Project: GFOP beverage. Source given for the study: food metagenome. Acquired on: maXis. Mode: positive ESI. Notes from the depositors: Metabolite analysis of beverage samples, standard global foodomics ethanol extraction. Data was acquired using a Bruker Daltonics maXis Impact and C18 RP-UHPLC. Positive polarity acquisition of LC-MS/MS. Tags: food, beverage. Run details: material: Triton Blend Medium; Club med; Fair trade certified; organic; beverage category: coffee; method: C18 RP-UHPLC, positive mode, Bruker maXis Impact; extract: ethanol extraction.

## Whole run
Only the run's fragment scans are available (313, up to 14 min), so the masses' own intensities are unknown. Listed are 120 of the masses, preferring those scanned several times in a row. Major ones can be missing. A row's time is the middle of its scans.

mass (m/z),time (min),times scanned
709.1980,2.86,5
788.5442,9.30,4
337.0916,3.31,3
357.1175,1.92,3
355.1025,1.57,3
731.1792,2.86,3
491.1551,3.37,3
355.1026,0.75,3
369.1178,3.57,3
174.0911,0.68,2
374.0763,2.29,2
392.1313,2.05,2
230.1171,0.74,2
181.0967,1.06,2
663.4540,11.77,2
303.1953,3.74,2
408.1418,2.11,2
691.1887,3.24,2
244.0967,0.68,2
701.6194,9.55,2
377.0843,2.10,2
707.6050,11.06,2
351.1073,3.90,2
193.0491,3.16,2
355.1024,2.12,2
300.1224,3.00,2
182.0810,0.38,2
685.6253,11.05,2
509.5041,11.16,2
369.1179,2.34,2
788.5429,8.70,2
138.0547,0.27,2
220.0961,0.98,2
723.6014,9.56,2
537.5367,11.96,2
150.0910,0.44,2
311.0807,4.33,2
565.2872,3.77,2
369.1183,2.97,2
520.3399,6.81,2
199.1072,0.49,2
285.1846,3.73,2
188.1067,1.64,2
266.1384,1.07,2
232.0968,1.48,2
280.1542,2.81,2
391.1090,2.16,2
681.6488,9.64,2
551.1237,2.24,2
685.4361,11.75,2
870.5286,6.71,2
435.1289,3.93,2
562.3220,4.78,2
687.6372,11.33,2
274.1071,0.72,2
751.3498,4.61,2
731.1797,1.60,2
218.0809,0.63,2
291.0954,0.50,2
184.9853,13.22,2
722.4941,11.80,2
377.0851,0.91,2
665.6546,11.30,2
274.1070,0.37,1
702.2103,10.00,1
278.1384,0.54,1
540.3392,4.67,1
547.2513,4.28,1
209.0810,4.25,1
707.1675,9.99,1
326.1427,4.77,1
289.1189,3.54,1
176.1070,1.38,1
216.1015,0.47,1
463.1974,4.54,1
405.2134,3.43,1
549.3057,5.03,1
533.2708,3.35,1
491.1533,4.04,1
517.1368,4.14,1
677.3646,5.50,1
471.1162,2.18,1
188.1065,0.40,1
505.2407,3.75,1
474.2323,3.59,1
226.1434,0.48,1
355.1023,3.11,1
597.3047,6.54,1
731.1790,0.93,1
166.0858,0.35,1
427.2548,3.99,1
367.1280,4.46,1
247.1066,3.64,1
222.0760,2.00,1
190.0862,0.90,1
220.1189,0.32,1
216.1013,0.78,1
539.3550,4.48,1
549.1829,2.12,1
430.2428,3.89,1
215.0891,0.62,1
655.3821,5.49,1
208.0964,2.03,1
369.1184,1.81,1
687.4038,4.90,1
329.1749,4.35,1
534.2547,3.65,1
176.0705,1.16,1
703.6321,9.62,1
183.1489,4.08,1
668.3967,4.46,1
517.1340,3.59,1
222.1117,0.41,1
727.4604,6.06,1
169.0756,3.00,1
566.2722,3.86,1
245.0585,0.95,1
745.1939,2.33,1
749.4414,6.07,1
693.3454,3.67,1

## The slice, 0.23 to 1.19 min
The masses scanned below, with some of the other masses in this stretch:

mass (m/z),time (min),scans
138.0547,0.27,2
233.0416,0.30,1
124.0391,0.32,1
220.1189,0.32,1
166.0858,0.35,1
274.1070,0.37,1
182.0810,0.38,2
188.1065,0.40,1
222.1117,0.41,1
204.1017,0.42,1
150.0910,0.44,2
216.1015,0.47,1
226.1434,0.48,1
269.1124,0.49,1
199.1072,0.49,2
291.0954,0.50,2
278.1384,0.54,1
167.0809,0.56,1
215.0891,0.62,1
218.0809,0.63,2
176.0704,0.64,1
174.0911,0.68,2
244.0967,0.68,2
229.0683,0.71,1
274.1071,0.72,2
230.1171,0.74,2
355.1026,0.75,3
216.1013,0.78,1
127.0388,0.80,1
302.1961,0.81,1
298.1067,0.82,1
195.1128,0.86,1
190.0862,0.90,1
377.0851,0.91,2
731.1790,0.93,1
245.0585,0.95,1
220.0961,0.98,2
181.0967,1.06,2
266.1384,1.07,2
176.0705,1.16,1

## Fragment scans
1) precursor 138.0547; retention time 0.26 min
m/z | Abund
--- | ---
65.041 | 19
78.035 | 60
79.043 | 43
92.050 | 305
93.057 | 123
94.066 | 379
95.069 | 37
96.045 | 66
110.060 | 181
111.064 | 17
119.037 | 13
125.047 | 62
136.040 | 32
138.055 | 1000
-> Ion formula C7H8NO2+; adduct and structure open. Estimated probability 1.00. Class: Pyridines and derivatives.
Peak assignments: 138.055 = C7H8NO2+ (precursor); 125.047 = C6H7NO2+•; 110.060 = C6H8NO+; 96.045 = C5H6NO+; 94.066 = C6H8N+; 93.057 = C6H7N+•; 92.050 = C6H6N+

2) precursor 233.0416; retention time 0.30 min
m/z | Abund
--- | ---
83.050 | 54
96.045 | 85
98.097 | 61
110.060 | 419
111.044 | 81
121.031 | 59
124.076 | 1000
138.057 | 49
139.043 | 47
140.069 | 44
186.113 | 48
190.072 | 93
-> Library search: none. Tentative formulas, best first: C8H13N2O2S2+, score 0.51. The first would be C8H12N2O2S2 as [M+H]+. Under C8H13N2O2S2+: assigned ions: 124.076 C7H10NO+, 121.031 C4H9O2S+, 111.044 C6H7O2+, 110.060 C6H8NO+, 98.097 C6H12N+, 96.045 C5H6NO+, 83.050 C5H7O+.

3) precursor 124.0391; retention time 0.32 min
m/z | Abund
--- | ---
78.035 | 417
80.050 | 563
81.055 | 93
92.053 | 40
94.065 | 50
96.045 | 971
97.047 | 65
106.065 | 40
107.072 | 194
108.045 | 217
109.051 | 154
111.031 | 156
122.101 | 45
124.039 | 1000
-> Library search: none. Formula: undetermined. Precursor loses CO to 96.045, CO2 to 80.050, CH2O2 to 78.035. Small ions: 108.045 C6H6NO+, 96.045 C5H6NO+, 80.050 C5H6N+.

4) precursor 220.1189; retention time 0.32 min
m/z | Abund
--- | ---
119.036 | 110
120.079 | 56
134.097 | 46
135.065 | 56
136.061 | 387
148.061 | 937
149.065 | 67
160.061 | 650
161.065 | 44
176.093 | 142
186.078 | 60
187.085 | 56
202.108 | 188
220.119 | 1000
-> Ion formula C10H14N5O+; adduct and structure open. Estimated probability 1.00.
Peak assignments: 202.108 = C10H12N5+; 176.093 = C8H10N5+; 160.061 = C7H6N5+; 148.061 = C6H6N5+; 136.061 = C5H6N5+; 119.036 = C5H3N4+

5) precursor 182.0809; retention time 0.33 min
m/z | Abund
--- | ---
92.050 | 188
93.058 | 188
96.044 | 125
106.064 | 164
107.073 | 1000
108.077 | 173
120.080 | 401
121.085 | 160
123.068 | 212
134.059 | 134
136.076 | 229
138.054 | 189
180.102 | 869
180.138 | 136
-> Ion C9H12NO3+, likely [M+H]+ of C9H11NO3; structure open. Estimated probability 0.75.
Peak assignments: 138.054 = C7H8NO2+; 136.076 = C8H10NO+; 134.059 = C8H8NO+; 123.068 = C7H9NO+•; 120.080 = C8H10N+; 107.073 = C7H9N+•; 106.064 = C7H8N+; 96.044 = C5H6NO+; 92.050 = C6H6N+

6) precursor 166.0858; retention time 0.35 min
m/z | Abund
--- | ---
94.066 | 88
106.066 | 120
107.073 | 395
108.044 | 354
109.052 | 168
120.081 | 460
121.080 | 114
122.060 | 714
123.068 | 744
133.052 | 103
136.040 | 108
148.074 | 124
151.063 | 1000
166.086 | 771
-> Ion C9H12NO2+, likely [M+H]+ of C9H11NO2; structure open. Estimated probability 0.77.
Peak assignments: 166.086 = C9H12NO2+ (precursor); 151.063 = C8H9NO2+•; 136.040 = C7H6NO2+; 133.052 = C8H7NO+•; 123.068 = C7H9NO+•; 122.060 = C7H8NO+; 120.081 = C8H10N+; 109.052 = C6H7NO+•; 108.044 = C6H6NO+; 107.073 = C7H9N+•; 106.066 = C7H8N+; 94.066 = C6H8N+

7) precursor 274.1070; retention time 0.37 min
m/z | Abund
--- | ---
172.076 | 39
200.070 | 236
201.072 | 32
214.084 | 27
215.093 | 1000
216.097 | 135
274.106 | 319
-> Best ion formula, uncertain: C15H16NO4+. Estimated probability 0.64.
Peak assignments: 274.106 = C15H16NO4+ (precursor); 215.093 = C13H13NO2+•; 200.070 = C12H10NO2+

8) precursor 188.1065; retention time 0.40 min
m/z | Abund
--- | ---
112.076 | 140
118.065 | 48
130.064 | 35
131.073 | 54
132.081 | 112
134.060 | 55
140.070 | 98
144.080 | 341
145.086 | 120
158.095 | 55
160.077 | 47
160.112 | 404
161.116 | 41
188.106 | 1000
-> Best ion formula, uncertain: C12H14NO+. Estimated probability 0.81.
Peak assignments: 188.106 = C12H14NO+ (precursor); 160.112 = C11H14N+; 158.095 = C11H12N+; 144.080 = C10H10N+; 134.060 = C8H8NO+; 132.081 = C9H10N+; 131.073 = C9H9N+•; 130.064 = C9H8N+; 118.065 = C8H8N+; 112.076 = C6H10NO+

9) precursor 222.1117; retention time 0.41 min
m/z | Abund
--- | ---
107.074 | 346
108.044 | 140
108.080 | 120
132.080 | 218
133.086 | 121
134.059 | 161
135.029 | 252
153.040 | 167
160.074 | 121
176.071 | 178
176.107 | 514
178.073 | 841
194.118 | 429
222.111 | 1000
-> Ion C12H16NO3+, likely [M+H]+ of C12H15NO3; structure open. Estimated probability 0.83.
Peak assignments: 222.111 = C12H16NO3+ (precursor); 194.118 = C11H16NO2+; 176.107 = C11H14NO+; 176.071 = C10H10NO2+; 132.080 = C9H10N+; 108.044 = C6H6NO+; 107.074 = C7H9N+•

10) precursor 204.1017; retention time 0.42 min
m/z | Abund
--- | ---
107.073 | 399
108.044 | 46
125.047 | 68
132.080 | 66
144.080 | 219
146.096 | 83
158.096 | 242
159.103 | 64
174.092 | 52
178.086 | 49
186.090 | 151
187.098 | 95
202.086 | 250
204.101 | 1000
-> Ion formula C12H14NO2+; adduct and structure open. Estimated probability 0.99.
Peak assignments: 204.101 = C12H14NO2+ (precursor); 187.098 = C12H13NO+•; 186.090 = C12H12NO+; 178.086 = C10H12NO2+; 158.096 = C11H12N+; 146.096 = C10H12N+; 144.080 = C10H10N+; 132.080 = C9H10N+; 125.047 = C6H7NO2+•; 108.044 = C6H6NO+; 107.073 = C7H9N+•
Candidates for C12H13NO2 [M+H]+, with the chance of each: Cc1ccc(Cc2ccc(CO)o2)cn1 (in silico), p=0.11; none of these, p=0.89

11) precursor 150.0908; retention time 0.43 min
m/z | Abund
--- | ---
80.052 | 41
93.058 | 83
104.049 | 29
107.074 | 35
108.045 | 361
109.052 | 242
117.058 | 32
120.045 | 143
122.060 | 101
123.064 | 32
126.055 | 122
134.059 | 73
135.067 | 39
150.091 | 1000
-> Ion formula C9H12NO+; adduct and structure open. Estimated probability 0.99.
Peak assignments: 150.091 = C9H12NO+ (precursor); 135.067 = C8H9NO+•; 134.059 = C8H8NO+; 122.060 = C7H8NO+; 120.045 = C7H6NO+; 109.052 = C6H7NO+•; 108.045 = C6H6NO+; 104.049 = C7H6N+

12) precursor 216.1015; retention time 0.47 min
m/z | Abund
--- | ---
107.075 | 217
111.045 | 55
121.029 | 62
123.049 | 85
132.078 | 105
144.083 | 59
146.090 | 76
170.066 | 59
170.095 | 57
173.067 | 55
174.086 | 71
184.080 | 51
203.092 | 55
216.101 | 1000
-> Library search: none. Formula: undetermined. Precursor loses CH2O2 to 170.095. Small ions: 111.045 C6H7O2+.

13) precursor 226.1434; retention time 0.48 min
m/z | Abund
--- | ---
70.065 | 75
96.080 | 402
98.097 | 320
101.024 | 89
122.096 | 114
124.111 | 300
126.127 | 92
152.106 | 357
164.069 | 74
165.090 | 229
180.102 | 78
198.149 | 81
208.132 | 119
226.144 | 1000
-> Ion formula C12H20NO3+; adduct and structure open. Estimated probability 0.97.
Peak assignments: 226.144 = C12H20NO3+ (precursor); 208.132 = C12H18NO2+; 198.149 = C11H20NO2+; 180.102 = C10H14NO2+; 165.090 = C10H13O2+; 152.106 = C9H14NO+; 126.127 = C8H16N+; 124.111 = C8H14N+; 122.096 = C8H12N+; 101.024 = C4H5O3+; 98.097 = C6H12N+; 96.080 = C6H10N+; 70.065 = C4H8N+

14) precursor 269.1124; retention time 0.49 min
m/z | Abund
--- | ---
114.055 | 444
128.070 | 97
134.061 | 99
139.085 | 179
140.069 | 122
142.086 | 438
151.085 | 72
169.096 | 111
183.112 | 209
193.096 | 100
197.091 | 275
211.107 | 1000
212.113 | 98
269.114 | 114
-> Best ion formula, uncertain: C12H17N2O5+. Estimated probability 0.69.
Peak assignments: 269.114 = C12H17N2O5+ (precursor); 211.107 = C10H15N2O3+; 197.091 = C9H13N2O3+; 193.096 = C10H13N2O2+; 183.112 = C9H15N2O2+; 169.096 = C8H13N2O2+; 142.086 = C7H12NO2+; 139.085 = C7H11N2O+; 134.061 = C8H8NO+; 128.070 = C6H10NO2+; 114.055 = C5H8NO2+

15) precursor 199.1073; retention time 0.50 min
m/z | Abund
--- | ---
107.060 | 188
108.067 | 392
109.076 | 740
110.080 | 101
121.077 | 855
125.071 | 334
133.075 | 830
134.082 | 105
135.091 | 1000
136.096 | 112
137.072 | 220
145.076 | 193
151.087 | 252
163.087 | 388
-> Ion C9H15N2O3+, likely [M+H]+ of C9H14N2O3; structure open. Estimated probability 1.00.
Peak assignments: 163.087 = C9H11N2O+; 145.076 = C9H9N2+; 137.072 = C7H9N2O+; 135.091 = C8H11N2+; 133.075 = C8H9N2+; 125.071 = C6H9N2O+; 109.076 = C6H9N2+; 108.067 = C6H8N2+•; 107.060 = C6H7N2+
Candidates for C9H14N2O3 [M+H]+, with the chance of each: 2-Methyl-3-(2',3',4'-trihydroxybutyl)pyrazine, Cc1nccnc1CC(O)C(O)CO, p=0.36; 4-(6-methylpyrazin-2-yl)butane-1,2,3-triol, Cc1cncc(CC(O)C(O)CO)n1, p=0.17; none of these, p=0.47

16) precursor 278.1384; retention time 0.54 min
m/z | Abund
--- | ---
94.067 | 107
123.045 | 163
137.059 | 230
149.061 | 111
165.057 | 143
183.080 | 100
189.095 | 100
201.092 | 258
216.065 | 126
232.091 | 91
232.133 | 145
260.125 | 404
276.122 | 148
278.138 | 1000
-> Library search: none. Formula: undetermined. Precursor loses CH2O2 to 232.133.

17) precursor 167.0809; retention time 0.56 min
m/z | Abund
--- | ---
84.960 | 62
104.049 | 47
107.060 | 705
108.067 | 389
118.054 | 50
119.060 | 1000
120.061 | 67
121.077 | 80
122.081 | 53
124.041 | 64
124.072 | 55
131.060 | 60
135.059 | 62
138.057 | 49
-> Ion C8H11N2O2+, likely [M+H]+ of C8H10N2O2; structure open. Estimated probability 0.77.
Peak assignments: 131.060 = C8H7N2+; 119.060 = C7H7N2+; 108.067 = C6H8N2+•; 107.060 = C6H7N2+; 104.049 = C7H6N+
Candidates for C8H10N2O2 [M+H]+, with the chance of each: [(7S)-7,8-dihydro-5H-pyrano[3,4-b]pyrazin-7-yl]methanol, OCC1Cc2nccnc2CO1, p=0.25; 5,7,8,9-tetrahydrooxepino[3,4-b]pyrazin-8-ol, OC1COCc2nccnc2C1, p=0.21; none of these, p=0.54

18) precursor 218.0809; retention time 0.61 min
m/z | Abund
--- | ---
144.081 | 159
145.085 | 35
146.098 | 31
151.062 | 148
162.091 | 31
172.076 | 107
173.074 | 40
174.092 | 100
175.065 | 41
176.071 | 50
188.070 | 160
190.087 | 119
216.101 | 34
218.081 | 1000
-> Ion C12H12NO3+, likely [M+H]+ of C12H11NO3; structure open. Estimated probability 0.81.
Peak assignments: 218.081 = C12H12NO3+ (precursor); 188.070 = C11H10NO2+; 176.071 = C10H10NO2+; 174.092 = C11H12NO+; 162.091 = C10H12NO+; 151.062 = C8H9NO2+•; 144.081 = C10H10N+

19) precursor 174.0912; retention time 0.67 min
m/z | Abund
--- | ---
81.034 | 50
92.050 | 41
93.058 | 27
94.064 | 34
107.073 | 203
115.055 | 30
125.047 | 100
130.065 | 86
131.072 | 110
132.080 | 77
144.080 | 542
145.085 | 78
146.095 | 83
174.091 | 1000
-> Ion formula C11H12NO+; adduct and structure open. Estimated probability 0.99.
Peak assignments: 174.091 = C11H12NO+ (precursor); 144.080 = C10H10N+; 132.080 = C9H10N+; 131.072 = C9H9N+•; 130.065 = C9H8N+; 115.055 = C9H7+; 107.073 = C7H9N+•; 94.064 = C6H8N+; 92.050 = C6H6N+; 81.034 = C5H5O+
Candidates, with the chance of each: C[n+]1cccc(Cc2ccco2)c1 as [M]+ (in silico), p=0.06; 5-(furan-2-ylmethyl)-2-methylpyridine, Cc1ccc(Cc2ccco2)cn1 as [M+H]+, p=0.04; none of these, p=0.90

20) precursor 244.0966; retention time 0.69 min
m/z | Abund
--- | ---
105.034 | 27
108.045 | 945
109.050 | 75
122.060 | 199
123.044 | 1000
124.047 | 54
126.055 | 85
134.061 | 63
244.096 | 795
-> Ion C14H14NO3+, likely [M+H]+ of C14H13NO3; structure open. Estimated probability 0.82.
Peak assignments: 244.096 = C14H14NO3+ (precursor); 126.055 = C6H8NO2+; 123.044 = C7H7O2+; 122.060 = C7H8NO+; 108.045 = C6H6NO+

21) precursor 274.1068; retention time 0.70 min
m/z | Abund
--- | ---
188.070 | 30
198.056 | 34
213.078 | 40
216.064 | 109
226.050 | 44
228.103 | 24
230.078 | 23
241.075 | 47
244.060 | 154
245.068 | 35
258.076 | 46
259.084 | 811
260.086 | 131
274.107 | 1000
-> Ion C15H16NO4+, likely [M+H]+ of C15H15NO4; structure open. Estimated probability 0.98.
Peak assignments: 274.107 = C15H16NO4+ (precursor); 259.084 = C14H13NO4+•; 258.076 = C14H12NO4+; 244.060 = C13H10NO4+; 226.050 = C13H8NO3+; 216.064 = C12H10NO3+

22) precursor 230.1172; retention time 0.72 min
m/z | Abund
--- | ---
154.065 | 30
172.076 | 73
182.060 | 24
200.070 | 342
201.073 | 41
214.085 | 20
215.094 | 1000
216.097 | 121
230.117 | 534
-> Ion C14H16NO2+, likely [M+H]+ of C14H15NO2; structure open. Estimated probability 0.98.
Peak assignments: 230.117 = C14H16NO2+ (precursor); 215.094 = C13H13NO2+•; 200.070 = C12H10NO2+; 172.076 = C11H10NO+

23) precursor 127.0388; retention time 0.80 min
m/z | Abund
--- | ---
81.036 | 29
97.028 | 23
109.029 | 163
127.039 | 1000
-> Ion formula C6H7O3+; adduct and structure open. Estimated probability 1.00.
Peak assignments: 127.039 = C6H7O3+ (precursor); 109.029 = C6H5O2+; 97.028 = C5H5O2+

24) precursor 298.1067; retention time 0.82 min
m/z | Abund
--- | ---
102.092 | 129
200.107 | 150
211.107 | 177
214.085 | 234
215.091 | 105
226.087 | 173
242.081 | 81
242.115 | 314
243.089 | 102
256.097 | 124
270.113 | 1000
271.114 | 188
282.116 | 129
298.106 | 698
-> Reads as metal adduct ion. Estimated probability 0.55.

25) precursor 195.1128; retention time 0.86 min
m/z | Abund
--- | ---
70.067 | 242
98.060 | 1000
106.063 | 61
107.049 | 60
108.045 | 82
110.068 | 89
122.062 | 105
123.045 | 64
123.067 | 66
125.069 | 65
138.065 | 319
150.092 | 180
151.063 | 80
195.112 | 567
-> Ion formula C10H15N2O2+; adduct and structure open. Estimated probability 1.00.
Peak assignments: 195.112 = C10H15N2O2+ (precursor); 150.092 = C9H12NO+; 108.045 = C6H6NO+; 107.049 = C7H7O+; 98.060 = C5H8NO+

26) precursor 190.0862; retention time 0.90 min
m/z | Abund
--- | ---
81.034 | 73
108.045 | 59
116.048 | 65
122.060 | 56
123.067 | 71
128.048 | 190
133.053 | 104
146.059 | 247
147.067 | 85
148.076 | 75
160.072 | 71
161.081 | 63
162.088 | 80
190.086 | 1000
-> Ion C11H12NO2+, likely [M+H]+ of C11H11NO2; structure open. Estimated probability 0.71.
Peak assignments: 190.086 = C11H12NO2+ (precursor); 148.076 = C9H10NO+; 147.067 = C9H9NO+•; 146.059 = C9H8NO+; 123.067 = C7H9NO+•; 122.060 = C7H8NO+; 108.045 = C6H6NO+; 81.034 = C5H5O+

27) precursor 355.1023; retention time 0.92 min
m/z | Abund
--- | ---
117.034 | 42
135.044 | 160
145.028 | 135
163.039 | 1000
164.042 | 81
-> Putatively Chlorogenic Acid (C16H18O9, [M+H]+): Oc1ccc(C=CC(=O)OC2CC(O)(C(=O)O)CC(O)C2O)cc1O Ambiguous: Cryptochlorogenic acid (O=C(C=Cc1ccc(O)c(O)c1)OC1C(O)CC(O)(C(=O)O)CC1O) fits too.
Peak assignments: 163.039 = C9H7O3+; 145.028 = C9H5O2+; 135.044 = C8H7O2+; 117.034 = C8H5O+

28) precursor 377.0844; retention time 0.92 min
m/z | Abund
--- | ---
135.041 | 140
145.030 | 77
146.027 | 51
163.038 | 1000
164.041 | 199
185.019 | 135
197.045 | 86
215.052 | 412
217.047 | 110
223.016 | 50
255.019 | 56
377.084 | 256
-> [M+Na]+ of C16H18O9. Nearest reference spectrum Chlorogenic Acid, OC(=O)C1(O)CC(O)C(O)C(OC(=O)C=Cc2ccc(O)c(O)c2)C1; the fit is partial, so an isomer is as likely. Could also be Cryptochlorogenic acid (O=C(C=Cc1ccc(O)c(O)c1)OC1C(O)CC(O)(C(=O)O)CC1O).
Peak assignments: 377.084 = C16H18NaO9+ (precursor); 215.052 = C7H12NaO6+; 197.045 = C9H9O5+; 163.038 = C9H7O3+; 135.041 = C6H8NaO2+

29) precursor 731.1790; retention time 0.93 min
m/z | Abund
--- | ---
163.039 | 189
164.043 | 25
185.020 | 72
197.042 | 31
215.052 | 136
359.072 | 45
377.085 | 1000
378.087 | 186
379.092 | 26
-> Appears at about the same time as scan 28, and together they fit one molecule, C16H18O9, as [M+Na]+ there and [2M+Na]+ here. So this ion is probably C32H36NaO18+.
Peak assignments: 359.072 = C16H16NaO8+; 215.052 = C7H12NaO6+; 185.020 = C9H6NaO3+; 163.039 = C9H7O3+

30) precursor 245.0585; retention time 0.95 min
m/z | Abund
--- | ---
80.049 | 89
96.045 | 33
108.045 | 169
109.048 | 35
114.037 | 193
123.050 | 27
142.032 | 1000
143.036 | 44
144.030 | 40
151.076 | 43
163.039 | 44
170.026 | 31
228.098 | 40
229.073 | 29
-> Ion C9H13N2O4S+, likely [M+H]+ of C9H12N2O4S; structure open. Estimated probability 0.99. Class: Carboxylic acids and derivatives.
Peak assignments: 163.039 = C9H7O3+; 151.076 = C9H11O2+; 142.032 = C6H8NOS+; 114.037 = C5H8NS+; 108.045 = C6H6NO+; 80.049 = C5H6N+
Candidates for C9H12N2O4S [M+H]+, with the chance of each: O=C(O)CNC(=O)C1CSC2CCC(=O)N21 (in silico), p=0.10; O=C(O)CNC(=O)C12CCC(=O)N1CCS2 (in silico), p=0.05; none of these, p=0.85

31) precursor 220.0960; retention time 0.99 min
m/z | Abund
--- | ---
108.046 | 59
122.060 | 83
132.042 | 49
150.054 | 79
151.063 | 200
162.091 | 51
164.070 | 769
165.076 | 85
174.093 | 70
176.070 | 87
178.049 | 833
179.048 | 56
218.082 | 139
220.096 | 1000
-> Ion formula C12H14NO3+; adduct and structure open. Estimated probability 1.00.
Peak assignments: 220.096 = C12H14NO3+ (precursor); 178.049 = C9H8NO3+; 176.070 = C10H10NO2+; 164.070 = C9H10NO2+; 162.091 = C10H12NO+; 151.063 = C8H9NO2+•; 150.054 = C8H8NO2+; 122.060 = C7H8NO+

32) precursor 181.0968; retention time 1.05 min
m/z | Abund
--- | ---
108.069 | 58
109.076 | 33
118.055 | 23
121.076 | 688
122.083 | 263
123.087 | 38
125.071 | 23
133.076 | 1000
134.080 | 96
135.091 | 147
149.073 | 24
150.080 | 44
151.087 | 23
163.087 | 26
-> Ion formula C9H13N2O2+; adduct and structure open. Estimated probability 1.00.
Peak assignments: 135.091 = C8H11N2+; 133.076 = C8H9N2+; 122.083 = C7H10N2+•; 121.076 = C7H9N2+

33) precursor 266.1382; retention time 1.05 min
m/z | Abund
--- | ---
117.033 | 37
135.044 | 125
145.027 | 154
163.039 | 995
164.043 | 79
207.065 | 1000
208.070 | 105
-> [M]+ of Caffeoylcholine (C14H20NO4); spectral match. C[N+](C)(C)CCOC(=O)C=Cc1ccc(O)c(O)c1 Stereochemistry is not determined.
Peak assignments: 207.065 = C11H11O4+ from *CCOC(=O)C=Cc1ccc(O)c(O)c1; 163.039 = C9H7O3+ caffeoyl acylium; 145.027 = C9H5O2+; 135.044 = C8H7O2+ from *C=Cc1ccc(O)c(O)c1; 117.033 = C8H5O+

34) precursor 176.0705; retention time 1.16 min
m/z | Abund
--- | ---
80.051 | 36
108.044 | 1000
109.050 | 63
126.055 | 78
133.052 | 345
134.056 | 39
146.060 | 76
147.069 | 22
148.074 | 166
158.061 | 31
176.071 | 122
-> Ion formula C10H10NO2+; adduct and structure open. Estimated probability 1.00.
Peak assignments: 176.071 = C10H10NO2+ (precursor); 146.060 = C9H8NO+; 133.052 = C8H7NO+•; 126.055 = C6H8NO2+; 108.044 = C6H6NO+

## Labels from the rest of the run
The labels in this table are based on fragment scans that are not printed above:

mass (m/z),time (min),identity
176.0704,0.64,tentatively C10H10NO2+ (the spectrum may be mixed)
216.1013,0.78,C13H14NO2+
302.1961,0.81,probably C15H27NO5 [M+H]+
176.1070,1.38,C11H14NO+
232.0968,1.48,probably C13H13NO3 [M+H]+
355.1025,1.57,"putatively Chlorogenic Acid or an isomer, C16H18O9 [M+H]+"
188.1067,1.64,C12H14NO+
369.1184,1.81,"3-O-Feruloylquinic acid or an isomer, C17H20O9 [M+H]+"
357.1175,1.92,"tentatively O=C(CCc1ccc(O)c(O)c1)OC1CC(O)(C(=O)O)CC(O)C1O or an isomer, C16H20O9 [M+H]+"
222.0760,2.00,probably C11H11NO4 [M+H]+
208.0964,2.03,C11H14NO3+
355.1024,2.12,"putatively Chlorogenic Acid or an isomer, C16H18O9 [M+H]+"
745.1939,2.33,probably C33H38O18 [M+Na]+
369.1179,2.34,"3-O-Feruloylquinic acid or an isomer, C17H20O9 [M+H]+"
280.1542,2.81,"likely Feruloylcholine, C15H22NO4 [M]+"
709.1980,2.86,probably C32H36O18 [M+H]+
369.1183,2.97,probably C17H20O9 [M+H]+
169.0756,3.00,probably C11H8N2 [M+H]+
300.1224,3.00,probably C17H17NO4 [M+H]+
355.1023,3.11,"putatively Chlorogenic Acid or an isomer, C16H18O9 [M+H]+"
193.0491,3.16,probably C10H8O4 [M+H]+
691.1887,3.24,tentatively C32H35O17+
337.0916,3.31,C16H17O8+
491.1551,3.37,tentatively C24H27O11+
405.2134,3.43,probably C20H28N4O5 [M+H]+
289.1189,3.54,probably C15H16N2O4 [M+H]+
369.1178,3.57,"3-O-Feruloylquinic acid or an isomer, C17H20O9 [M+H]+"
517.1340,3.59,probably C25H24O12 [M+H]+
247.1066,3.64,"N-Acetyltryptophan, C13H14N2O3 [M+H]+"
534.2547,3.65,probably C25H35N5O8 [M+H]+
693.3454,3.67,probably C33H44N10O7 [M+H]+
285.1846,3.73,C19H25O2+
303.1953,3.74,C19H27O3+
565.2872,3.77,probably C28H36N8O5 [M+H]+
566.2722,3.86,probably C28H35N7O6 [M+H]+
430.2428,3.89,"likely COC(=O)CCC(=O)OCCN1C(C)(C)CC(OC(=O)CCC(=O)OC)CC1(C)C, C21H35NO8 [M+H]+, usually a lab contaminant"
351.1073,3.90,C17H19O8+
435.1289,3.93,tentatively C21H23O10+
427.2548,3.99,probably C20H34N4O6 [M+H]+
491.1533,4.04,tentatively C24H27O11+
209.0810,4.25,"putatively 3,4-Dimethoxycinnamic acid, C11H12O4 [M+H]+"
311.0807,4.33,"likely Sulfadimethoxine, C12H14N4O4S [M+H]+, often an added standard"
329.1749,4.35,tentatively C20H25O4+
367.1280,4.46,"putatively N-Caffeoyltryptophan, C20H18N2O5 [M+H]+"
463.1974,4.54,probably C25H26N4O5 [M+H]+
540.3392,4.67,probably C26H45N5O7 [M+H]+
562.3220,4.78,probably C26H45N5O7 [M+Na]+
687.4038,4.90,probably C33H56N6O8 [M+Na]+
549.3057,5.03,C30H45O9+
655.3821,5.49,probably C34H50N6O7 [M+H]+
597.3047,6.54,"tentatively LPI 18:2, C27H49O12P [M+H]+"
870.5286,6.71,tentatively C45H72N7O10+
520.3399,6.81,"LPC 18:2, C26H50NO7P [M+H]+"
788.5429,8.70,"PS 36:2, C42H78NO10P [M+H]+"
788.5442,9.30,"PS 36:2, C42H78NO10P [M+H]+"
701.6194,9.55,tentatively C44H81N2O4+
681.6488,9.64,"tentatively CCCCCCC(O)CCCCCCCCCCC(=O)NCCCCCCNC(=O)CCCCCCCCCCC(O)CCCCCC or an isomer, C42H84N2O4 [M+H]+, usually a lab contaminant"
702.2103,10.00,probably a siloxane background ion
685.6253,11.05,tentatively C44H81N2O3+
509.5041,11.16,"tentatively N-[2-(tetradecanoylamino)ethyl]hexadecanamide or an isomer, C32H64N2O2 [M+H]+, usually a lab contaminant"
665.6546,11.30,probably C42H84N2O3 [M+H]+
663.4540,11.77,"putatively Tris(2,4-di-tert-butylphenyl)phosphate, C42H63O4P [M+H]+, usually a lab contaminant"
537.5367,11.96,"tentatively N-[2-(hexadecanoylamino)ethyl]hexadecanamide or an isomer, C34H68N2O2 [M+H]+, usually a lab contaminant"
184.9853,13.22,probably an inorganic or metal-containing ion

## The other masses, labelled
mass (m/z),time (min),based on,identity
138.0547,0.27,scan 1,C7H8NO2+
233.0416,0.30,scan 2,no label
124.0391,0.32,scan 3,no label
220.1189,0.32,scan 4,C10H14N5O+
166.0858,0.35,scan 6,probably C9H11NO2 [M+H]+
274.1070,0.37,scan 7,tentatively C15H16NO4+
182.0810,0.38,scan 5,probably C9H11NO3 [M+H]+
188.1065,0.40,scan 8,tentatively C12H14NO+
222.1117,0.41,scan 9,probably C12H15NO3 [M+H]+
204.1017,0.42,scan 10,C12H14NO2+
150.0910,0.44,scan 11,C9H12NO+
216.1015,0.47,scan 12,no label
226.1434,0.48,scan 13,C12H20NO3+
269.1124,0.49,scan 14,tentatively C12H17N2O5+
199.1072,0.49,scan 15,probably C9H14N2O3 [M+H]+
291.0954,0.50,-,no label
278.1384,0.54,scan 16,no label
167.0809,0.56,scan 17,probably C8H10N2O2 [M+H]+
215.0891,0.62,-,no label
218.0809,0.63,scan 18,probably C12H11NO3 [M+H]+
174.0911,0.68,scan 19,C11H12NO+
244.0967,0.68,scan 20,probably C14H13NO3 [M+H]+
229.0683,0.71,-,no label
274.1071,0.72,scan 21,probably C15H15NO4 [M+H]+
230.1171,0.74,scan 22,probably C14H15NO2 [M+H]+
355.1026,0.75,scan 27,"putatively Chlorogenic Acid or an isomer, C16H18O9 [M+H]+"
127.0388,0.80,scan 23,C6H7O3+
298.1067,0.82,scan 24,probably a metal adduct ion
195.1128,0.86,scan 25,C10H15N2O2+
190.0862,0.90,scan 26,probably C11H11NO2 [M+H]+
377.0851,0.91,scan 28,"tentatively Chlorogenic Acid or an isomer, C16H18O9 [M+Na]+"
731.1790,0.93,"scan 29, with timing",probably [2M+Na]+ of the molecule that gives 377.0851 (tentatively Chlorogenic Acid or an isomer)
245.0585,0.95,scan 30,probably C9H12N2O4S [M+H]+
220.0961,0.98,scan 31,C12H14NO3+
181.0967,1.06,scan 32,C9H13N2O2+
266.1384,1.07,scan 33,"putatively Caffeoylcholine, C14H20NO4 [M]+"
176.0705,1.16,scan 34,C10H10NO2+
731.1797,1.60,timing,probably [2M+Na]+ of the molecule that gives 355.1025 (putatively Chlorogenic Acid or an isomer)
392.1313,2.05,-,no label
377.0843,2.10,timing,probably [M+Na]+ of the molecule that gives 355.1024 (putatively Chlorogenic Acid or an isomer)
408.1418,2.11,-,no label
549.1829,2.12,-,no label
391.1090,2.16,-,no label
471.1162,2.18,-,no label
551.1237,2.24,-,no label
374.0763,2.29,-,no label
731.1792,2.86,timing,probably [M+Na]+ of the molecule that gives 709.1980 (C32H36O18)
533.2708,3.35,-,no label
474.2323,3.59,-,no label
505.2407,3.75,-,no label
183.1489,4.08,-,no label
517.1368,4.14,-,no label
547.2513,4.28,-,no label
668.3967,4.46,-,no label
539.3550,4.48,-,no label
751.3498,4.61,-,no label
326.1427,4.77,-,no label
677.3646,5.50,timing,probably [M+Na]+ of the molecule that gives 655.3821 (C34H50N6O7)
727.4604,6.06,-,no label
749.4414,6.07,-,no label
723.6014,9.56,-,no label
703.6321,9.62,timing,"probably [M+Na]+ of the molecule that gives 681.6488 (C42H84N2O4), usually a lab contaminant"
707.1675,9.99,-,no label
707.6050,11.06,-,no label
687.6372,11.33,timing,probably [M+Na]+ of the molecule that gives 665.6546 (C42H84N2O3)
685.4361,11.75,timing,"probably [M+Na]+ of the molecule that gives 663.4540 (putatively Tris(2,4-di-tert-butylphenyl)phosphate), usually a lab contaminant"
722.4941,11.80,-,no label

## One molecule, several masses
- At 0.91 min, 2 masses probably come from one molecule, tentatively Chlorogenic Acid or an isomer (C16H18O9): 377.0851 [M+Na]+ and 731.1790 [2M+Na]+.
- At 1.57 min, 2 masses probably come from one molecule, putatively Chlorogenic Acid or an isomer (C16H18O9): 355.1025 [M+H]+ and 731.1797 [2M+Na]+.
- At 2.12 min, 2 masses probably come from one molecule, putatively Chlorogenic Acid or an isomer (C16H18O9): 355.1024 [M+H]+ and 377.0843 [M+Na]+.
- At 2.86 min, 2 masses probably come from one molecule, C32H36O18: 709.1980 [M+H]+ and 731.1792 [M+Na]+.
- At 5.49 min, 2 masses probably come from one molecule, C34H50N6O7: 655.3821 [M+H]+ and 677.3646 [M+Na]+.
- At 9.64 min, 2 masses probably come from one molecule, tentatively CCCCCCC(O)CCCCCCCCCCC(=O)NCCCCCCNC(=O)CCCCCCCCCCC(O)CCCCCC or an isomer (C42H84N2O4), usually a lab contaminant: 681.6488 [M+H]+ and 703.6321 [M+Na]+.
- At 11.30 min, 2 masses probably come from one molecule, C42H84N2O3: 665.6546 [M+H]+ and 687.6372 [M+Na]+.
- At 11.77 min, 2 masses probably come from one molecule, putatively Tris(2,4-di-tert-butylphenyl)phosphate (C42H63O4P), usually a lab contaminant: 663.4540 [M+H]+ and 685.4361 [M+Na]+.